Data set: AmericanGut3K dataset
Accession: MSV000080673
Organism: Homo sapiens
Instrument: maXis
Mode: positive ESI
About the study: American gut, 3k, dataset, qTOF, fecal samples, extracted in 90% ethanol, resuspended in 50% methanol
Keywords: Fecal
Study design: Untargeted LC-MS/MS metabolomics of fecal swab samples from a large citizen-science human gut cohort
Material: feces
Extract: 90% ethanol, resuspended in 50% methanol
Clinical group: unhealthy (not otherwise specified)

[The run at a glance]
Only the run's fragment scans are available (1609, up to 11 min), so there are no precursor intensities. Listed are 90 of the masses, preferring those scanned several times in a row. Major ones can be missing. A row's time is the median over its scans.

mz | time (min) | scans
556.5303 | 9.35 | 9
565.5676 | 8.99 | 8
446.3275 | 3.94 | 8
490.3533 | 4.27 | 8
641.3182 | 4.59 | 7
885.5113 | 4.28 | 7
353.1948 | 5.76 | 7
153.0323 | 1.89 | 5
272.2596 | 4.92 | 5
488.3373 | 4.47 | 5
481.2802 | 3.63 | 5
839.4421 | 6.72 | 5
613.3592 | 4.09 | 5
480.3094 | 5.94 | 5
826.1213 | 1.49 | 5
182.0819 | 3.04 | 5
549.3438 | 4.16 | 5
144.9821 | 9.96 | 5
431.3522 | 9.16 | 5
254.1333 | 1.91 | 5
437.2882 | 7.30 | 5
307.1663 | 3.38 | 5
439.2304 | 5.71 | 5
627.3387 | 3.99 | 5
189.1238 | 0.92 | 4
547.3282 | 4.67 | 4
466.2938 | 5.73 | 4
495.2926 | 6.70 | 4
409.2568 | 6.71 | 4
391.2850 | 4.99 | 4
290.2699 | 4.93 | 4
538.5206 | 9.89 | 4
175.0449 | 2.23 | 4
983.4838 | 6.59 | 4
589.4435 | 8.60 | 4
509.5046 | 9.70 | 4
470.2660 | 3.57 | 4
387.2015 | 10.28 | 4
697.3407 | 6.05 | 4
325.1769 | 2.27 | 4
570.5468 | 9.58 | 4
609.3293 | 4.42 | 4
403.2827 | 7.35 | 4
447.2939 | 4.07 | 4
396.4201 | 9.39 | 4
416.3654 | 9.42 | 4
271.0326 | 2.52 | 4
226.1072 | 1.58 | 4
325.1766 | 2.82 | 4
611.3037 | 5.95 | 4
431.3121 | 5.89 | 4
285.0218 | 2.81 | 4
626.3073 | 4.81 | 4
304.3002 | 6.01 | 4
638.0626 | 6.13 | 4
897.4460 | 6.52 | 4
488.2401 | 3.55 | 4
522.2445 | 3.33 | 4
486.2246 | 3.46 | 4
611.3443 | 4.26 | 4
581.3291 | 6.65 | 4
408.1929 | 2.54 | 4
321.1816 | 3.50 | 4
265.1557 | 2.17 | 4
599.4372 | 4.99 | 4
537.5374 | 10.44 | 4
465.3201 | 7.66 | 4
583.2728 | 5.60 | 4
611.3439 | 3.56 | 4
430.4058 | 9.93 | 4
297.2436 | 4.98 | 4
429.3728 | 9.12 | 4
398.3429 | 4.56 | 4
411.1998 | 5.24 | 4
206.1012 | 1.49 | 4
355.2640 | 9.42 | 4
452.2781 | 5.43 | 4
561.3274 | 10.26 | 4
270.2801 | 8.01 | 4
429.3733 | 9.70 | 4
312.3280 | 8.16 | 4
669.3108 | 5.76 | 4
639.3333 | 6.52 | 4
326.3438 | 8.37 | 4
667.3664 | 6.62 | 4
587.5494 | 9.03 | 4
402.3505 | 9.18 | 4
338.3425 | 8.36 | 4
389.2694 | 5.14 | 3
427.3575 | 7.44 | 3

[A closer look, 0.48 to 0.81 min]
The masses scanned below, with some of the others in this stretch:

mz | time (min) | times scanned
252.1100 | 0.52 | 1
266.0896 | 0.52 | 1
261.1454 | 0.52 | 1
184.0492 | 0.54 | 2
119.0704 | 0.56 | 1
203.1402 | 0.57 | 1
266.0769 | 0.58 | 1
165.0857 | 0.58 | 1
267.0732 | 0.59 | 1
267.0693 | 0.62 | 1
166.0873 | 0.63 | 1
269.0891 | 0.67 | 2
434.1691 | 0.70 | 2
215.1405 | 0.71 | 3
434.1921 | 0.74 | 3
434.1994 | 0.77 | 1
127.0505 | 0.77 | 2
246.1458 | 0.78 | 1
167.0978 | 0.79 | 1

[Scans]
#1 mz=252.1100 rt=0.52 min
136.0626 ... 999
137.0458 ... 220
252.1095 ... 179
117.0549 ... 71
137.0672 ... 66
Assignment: [M+H]+ of C10H13N5O3; best candidate, uncertain: Deoxyadenosine, Nc1ncnc2c1ncn2C1CC(O)C(CO)O1.
Possible structures for C10H13N5O3 [M+H]+ (probability): 0.60 Deoxyadenosine, Nc1ncnc2c1ncn2C1CC(O)C(CO)O1 | 0.04 5'-deoxyadenosine, CC1OC(n2cnc3c(N)ncnc32)C(O)C1O | 0.04 cordycepin, Nc1ncnc2c1ncn2C1OC(CO)CC1O | 0.32 something else
Assigned peaks: 117.0549 = C5H9O3+ | 136.0626 = C7H8N2O+• | 137.0458 = C5H5N4O+ | 252.1095 = precursor

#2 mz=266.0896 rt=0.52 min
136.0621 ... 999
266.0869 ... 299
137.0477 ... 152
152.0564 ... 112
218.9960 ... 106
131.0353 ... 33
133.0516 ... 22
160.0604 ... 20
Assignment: Ion C10H12N5O4+, likely [M+H]+ of C10H11N5O4; structure open.
Possible structures for C10H11N5O4 [M+H]+ (probability): 0.20 5'-dehydroadenosine, Nc1ncnc2c1ncn2C1OC(C=O)C(O)C1O | 0.12 Adenosine dialdehyde, Nc1ncnc2c1ncn2C(C=O)OC(C=O)CO | 0.03 5-(6-aminopurin-9-yl)-3-hydroxyoxolane-2-carboxylic acid, Nc1ncnc2c1ncn2C1CC(O)C(C(=O)O)O1 | 0.65 something else
Assigned peaks: 136.0621 = C5H6N5+ | 137.0477 = C7H7NO2+• | 152.0564 = C5H6N5O+ | 266.0869 = precursor

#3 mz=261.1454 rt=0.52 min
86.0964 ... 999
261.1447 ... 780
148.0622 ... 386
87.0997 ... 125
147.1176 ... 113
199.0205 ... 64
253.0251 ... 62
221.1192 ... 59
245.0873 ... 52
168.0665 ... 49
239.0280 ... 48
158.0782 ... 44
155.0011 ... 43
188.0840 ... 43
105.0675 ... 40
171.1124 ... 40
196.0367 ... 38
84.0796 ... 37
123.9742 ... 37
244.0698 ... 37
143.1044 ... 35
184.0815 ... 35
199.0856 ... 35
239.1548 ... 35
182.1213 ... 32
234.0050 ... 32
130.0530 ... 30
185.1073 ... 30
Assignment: Ion C11H21N2O5+, likely [M+H]+ of C11H20N2O5; structure open.
Assigned peaks: 86.0964 = C5H12N+ | 148.0622 = C8H8N2O+• | 261.1447 = precursor

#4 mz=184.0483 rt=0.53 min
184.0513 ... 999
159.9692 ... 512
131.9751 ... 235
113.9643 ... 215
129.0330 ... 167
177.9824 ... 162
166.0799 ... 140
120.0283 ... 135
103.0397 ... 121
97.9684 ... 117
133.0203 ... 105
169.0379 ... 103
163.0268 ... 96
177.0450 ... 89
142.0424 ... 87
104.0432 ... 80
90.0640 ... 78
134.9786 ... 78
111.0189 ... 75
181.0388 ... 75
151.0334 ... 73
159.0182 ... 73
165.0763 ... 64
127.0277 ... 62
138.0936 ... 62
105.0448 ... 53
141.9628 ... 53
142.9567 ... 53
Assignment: Small ions: 103.0397 C4H7O3+.

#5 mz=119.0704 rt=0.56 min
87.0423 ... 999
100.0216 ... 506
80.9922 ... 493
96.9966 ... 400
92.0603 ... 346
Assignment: Best ion formula, uncertain: C5H11O3+. This scan alone may not settle the call.

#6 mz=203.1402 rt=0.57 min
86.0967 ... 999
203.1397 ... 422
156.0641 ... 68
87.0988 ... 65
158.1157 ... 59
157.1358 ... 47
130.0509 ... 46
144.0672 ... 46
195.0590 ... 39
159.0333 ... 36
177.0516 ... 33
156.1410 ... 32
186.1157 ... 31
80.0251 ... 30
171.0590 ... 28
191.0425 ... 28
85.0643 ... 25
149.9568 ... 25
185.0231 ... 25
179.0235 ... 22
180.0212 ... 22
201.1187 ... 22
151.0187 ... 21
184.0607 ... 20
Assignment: Ion C9H19N2O3+, likely [M+H]+ of C9H18N2O3; structure open. Class: Carboxylic acids and derivatives. This scan alone may not settle the call.
Possible structures for C9H18N2O3 [M+H]+ (probability): 0.20 Leu-ala, CC(C)CC(N)C(=O)NC(C)C(=O)O | 0.05 H-ile-ala-oh, CCC(C)C(N)C(=O)NC(C)C(=O)O | 0.75 something else
Assigned peaks: 86.0967 = C5H12N+ | 203.1397 = precursor

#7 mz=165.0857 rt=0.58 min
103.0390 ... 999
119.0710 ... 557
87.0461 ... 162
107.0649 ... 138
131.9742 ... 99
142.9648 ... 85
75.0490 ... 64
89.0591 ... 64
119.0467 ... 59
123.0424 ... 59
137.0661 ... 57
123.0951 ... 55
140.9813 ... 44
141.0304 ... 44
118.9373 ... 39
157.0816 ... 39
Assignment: Small ions: 119.0710 C5H11O3+, 103.0390 C4H7O3+, 89.0591 C4H9O2+.

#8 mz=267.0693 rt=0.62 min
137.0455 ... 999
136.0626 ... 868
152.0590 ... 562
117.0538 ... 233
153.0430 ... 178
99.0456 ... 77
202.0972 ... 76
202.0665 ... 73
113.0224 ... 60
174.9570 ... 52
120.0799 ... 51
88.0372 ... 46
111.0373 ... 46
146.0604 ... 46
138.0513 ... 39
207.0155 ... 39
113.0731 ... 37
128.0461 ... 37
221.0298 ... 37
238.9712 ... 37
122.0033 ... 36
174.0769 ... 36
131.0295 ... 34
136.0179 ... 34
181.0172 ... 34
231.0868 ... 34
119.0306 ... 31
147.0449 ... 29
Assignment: Small ions: 117.0538 C5H9O3+, 113.0224 C5H5O3+.

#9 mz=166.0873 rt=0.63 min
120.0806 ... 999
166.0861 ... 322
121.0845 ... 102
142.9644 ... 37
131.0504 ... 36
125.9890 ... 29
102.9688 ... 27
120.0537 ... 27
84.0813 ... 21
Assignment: [M+H]+ of C9H11NO2; best candidate, uncertain: Phenylalanine, NC(Cc1ccccc1)C(=O)O. This scan alone may not settle the call.
Possible structures for C9H11NO2 [M+H]+ (probability): 0.52 Phenylalanine, NC(Cc1ccccc1)C(=O)O | 0.48 something else
Assigned peaks: 120.0806 = C8H10N+ (loss of CH2O2) | 166.0861 = precursor

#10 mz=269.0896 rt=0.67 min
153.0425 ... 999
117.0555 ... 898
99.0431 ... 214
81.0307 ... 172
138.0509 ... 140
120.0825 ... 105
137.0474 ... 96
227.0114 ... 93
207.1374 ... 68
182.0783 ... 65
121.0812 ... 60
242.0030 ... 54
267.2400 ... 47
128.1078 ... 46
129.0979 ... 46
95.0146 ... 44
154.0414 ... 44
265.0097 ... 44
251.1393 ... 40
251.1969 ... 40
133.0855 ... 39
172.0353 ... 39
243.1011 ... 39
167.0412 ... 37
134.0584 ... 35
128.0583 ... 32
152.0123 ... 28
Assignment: Likely Inosine, O=c1nc[nH]c2c1ncn2C1OC(CO)C(O)C1O (C10H12N4O5, [M+H]+). This scan alone may not settle the call.
Possible structures for C10H12N4O5 [M+H]+ (probability): 0.72 Inosine, O=c1nc[nH]c2c1ncn2C1OC(CO)C(O)C1O | 0.28 something else
Assigned peaks: 99.0431 = C5H7O2+ | 153.0425 = C7H7NO3+•

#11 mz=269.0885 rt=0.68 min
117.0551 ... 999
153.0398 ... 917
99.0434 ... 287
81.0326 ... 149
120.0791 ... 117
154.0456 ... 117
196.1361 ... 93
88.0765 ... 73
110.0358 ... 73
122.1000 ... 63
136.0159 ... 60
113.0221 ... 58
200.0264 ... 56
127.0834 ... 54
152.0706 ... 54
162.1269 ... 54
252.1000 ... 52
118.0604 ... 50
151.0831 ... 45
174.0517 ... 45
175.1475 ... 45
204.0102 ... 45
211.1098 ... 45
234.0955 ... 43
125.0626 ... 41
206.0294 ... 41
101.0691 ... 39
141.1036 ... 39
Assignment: Ion C10H13N4O5+, likely [M+H]+ of C10H12N4O5; structure open.
Possible structures for C10H12N4O5 [M+H]+ (probability): 0.21 O=c1[nH]c(=O)c2ncn(C3CC(O)C(CO)O3)c2[nH]1 | 0.04 O=c1[nH]c(=O)n(C2CC(O)C(CO)O2)c2[nH]ncc12 | 0.03 O=c1[nH]cnc2c1[nH]c(=O)n2C1CC(O)C(CO)O1 | 0.72 something else
Assigned peaks: 81.0326 = C5H5O+ | 88.0765 = C4H10NO+ | 99.0434 = C5H7O2+ | 117.0551 = C5H9O3+ | 152.0706 = C8H10NO2+ | 153.0398 = C5H5N4O2+

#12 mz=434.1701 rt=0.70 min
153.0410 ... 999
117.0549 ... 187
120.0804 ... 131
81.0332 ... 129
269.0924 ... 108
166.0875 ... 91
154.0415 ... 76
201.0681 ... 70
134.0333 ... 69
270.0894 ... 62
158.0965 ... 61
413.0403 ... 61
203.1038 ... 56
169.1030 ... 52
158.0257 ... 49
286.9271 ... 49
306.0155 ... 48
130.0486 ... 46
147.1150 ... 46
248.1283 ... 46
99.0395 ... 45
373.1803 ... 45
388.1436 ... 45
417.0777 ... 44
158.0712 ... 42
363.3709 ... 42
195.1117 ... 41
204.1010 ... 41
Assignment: Small ions: 158.0965 C11H12N+, 120.0804 C8H10N+, 117.0549 C5H9O3+.

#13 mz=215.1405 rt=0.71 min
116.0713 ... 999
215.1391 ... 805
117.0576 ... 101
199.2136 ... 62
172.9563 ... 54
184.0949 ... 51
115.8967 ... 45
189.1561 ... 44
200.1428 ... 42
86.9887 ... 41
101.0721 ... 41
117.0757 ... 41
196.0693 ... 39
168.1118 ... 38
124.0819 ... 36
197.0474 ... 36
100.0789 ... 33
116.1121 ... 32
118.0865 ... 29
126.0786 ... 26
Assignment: Ion C10H19N2O3+, likely [M+H]+ of C10H18N2O3; structure open. This scan alone may not settle the call.
Assigned peaks: 116.0713 = C5H10NO2+ (loss of C5H9NO) | 117.0576 = C8H7N+• | 215.1391 = precursor

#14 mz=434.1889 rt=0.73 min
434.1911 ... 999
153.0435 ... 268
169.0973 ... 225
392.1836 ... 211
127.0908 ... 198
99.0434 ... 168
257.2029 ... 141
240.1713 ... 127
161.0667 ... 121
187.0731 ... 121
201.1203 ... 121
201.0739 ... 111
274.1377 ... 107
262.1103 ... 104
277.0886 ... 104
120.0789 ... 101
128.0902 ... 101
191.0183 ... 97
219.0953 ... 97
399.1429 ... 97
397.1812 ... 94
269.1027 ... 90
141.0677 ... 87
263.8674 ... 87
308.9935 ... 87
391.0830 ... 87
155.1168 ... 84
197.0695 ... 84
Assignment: Best ion formula, uncertain: C25H28N3O2S+. This scan alone may not settle the call.

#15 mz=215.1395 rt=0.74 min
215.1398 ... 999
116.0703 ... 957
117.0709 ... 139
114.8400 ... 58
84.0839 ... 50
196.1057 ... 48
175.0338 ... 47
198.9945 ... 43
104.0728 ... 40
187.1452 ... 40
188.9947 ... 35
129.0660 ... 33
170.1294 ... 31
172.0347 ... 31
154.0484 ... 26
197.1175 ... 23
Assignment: Ion C10H19N2O3+, likely [M+H]+ of C10H18N2O3; structure open.
Possible structures for C10H18N2O3 [M+H]+ (probability): 0.16 Valylproline, CC(C)C(N)C(=O)N1CCCC1C(=O)O | 0.84 something else
Assigned peaks: 116.0703 = C5H10NO2+ (loss of C5H9NO) | 215.1398 = precursor

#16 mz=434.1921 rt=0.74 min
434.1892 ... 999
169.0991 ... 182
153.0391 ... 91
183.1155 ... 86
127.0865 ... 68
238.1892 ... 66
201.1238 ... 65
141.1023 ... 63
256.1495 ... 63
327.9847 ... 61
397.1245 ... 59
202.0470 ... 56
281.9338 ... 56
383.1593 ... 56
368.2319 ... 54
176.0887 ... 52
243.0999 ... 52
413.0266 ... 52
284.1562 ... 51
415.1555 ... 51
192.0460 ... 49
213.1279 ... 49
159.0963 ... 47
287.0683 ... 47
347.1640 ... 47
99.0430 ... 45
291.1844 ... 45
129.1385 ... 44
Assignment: Best ion formula, uncertain: C25H28N3O2S+. This scan alone may not settle the call.

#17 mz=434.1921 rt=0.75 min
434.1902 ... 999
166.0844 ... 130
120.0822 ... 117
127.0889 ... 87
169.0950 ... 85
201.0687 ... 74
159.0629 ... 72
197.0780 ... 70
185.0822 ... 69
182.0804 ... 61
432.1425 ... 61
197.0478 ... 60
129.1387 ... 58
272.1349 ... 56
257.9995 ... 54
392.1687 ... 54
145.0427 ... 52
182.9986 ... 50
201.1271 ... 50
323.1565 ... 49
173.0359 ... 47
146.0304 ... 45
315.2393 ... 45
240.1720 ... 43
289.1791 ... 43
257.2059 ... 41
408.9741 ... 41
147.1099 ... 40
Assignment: Best ion formula, uncertain: C25H28N3O2S+. This scan alone may not settle the call.

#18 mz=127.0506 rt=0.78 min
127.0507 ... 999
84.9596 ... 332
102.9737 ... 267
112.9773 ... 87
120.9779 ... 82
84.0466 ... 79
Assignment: Best ion formula, uncertain: C5H7N2O2+.

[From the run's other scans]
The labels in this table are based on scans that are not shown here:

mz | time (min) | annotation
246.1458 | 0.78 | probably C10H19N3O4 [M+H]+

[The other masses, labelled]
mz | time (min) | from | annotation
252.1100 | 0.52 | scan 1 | tentatively Deoxyadenosine, C10H13N5O3 [M+H]+
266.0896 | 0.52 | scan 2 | probably C10H11N5O4 [M+H]+
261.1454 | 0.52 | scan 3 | probably C11H20N2O5 [M+H]+
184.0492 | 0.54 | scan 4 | unlabelled
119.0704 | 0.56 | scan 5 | tentatively C5H11O3+
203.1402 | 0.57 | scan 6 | probably C9H18N2O3 [M+H]+
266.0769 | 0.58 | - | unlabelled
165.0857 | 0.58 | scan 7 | unlabelled
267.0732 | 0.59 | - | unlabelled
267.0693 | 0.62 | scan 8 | unlabelled
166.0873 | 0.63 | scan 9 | tentatively Phenylalanine, C9H11NO2 [M+H]+
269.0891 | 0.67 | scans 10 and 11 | likely Inosine, C10H12N4O5 [M+H]+
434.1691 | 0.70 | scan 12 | unlabelled
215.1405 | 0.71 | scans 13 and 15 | probably C10H18N2O3 [M+H]+
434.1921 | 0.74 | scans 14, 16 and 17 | tentatively C25H28N3O2S+
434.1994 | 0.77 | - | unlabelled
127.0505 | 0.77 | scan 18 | tentatively C5H7N2O2+
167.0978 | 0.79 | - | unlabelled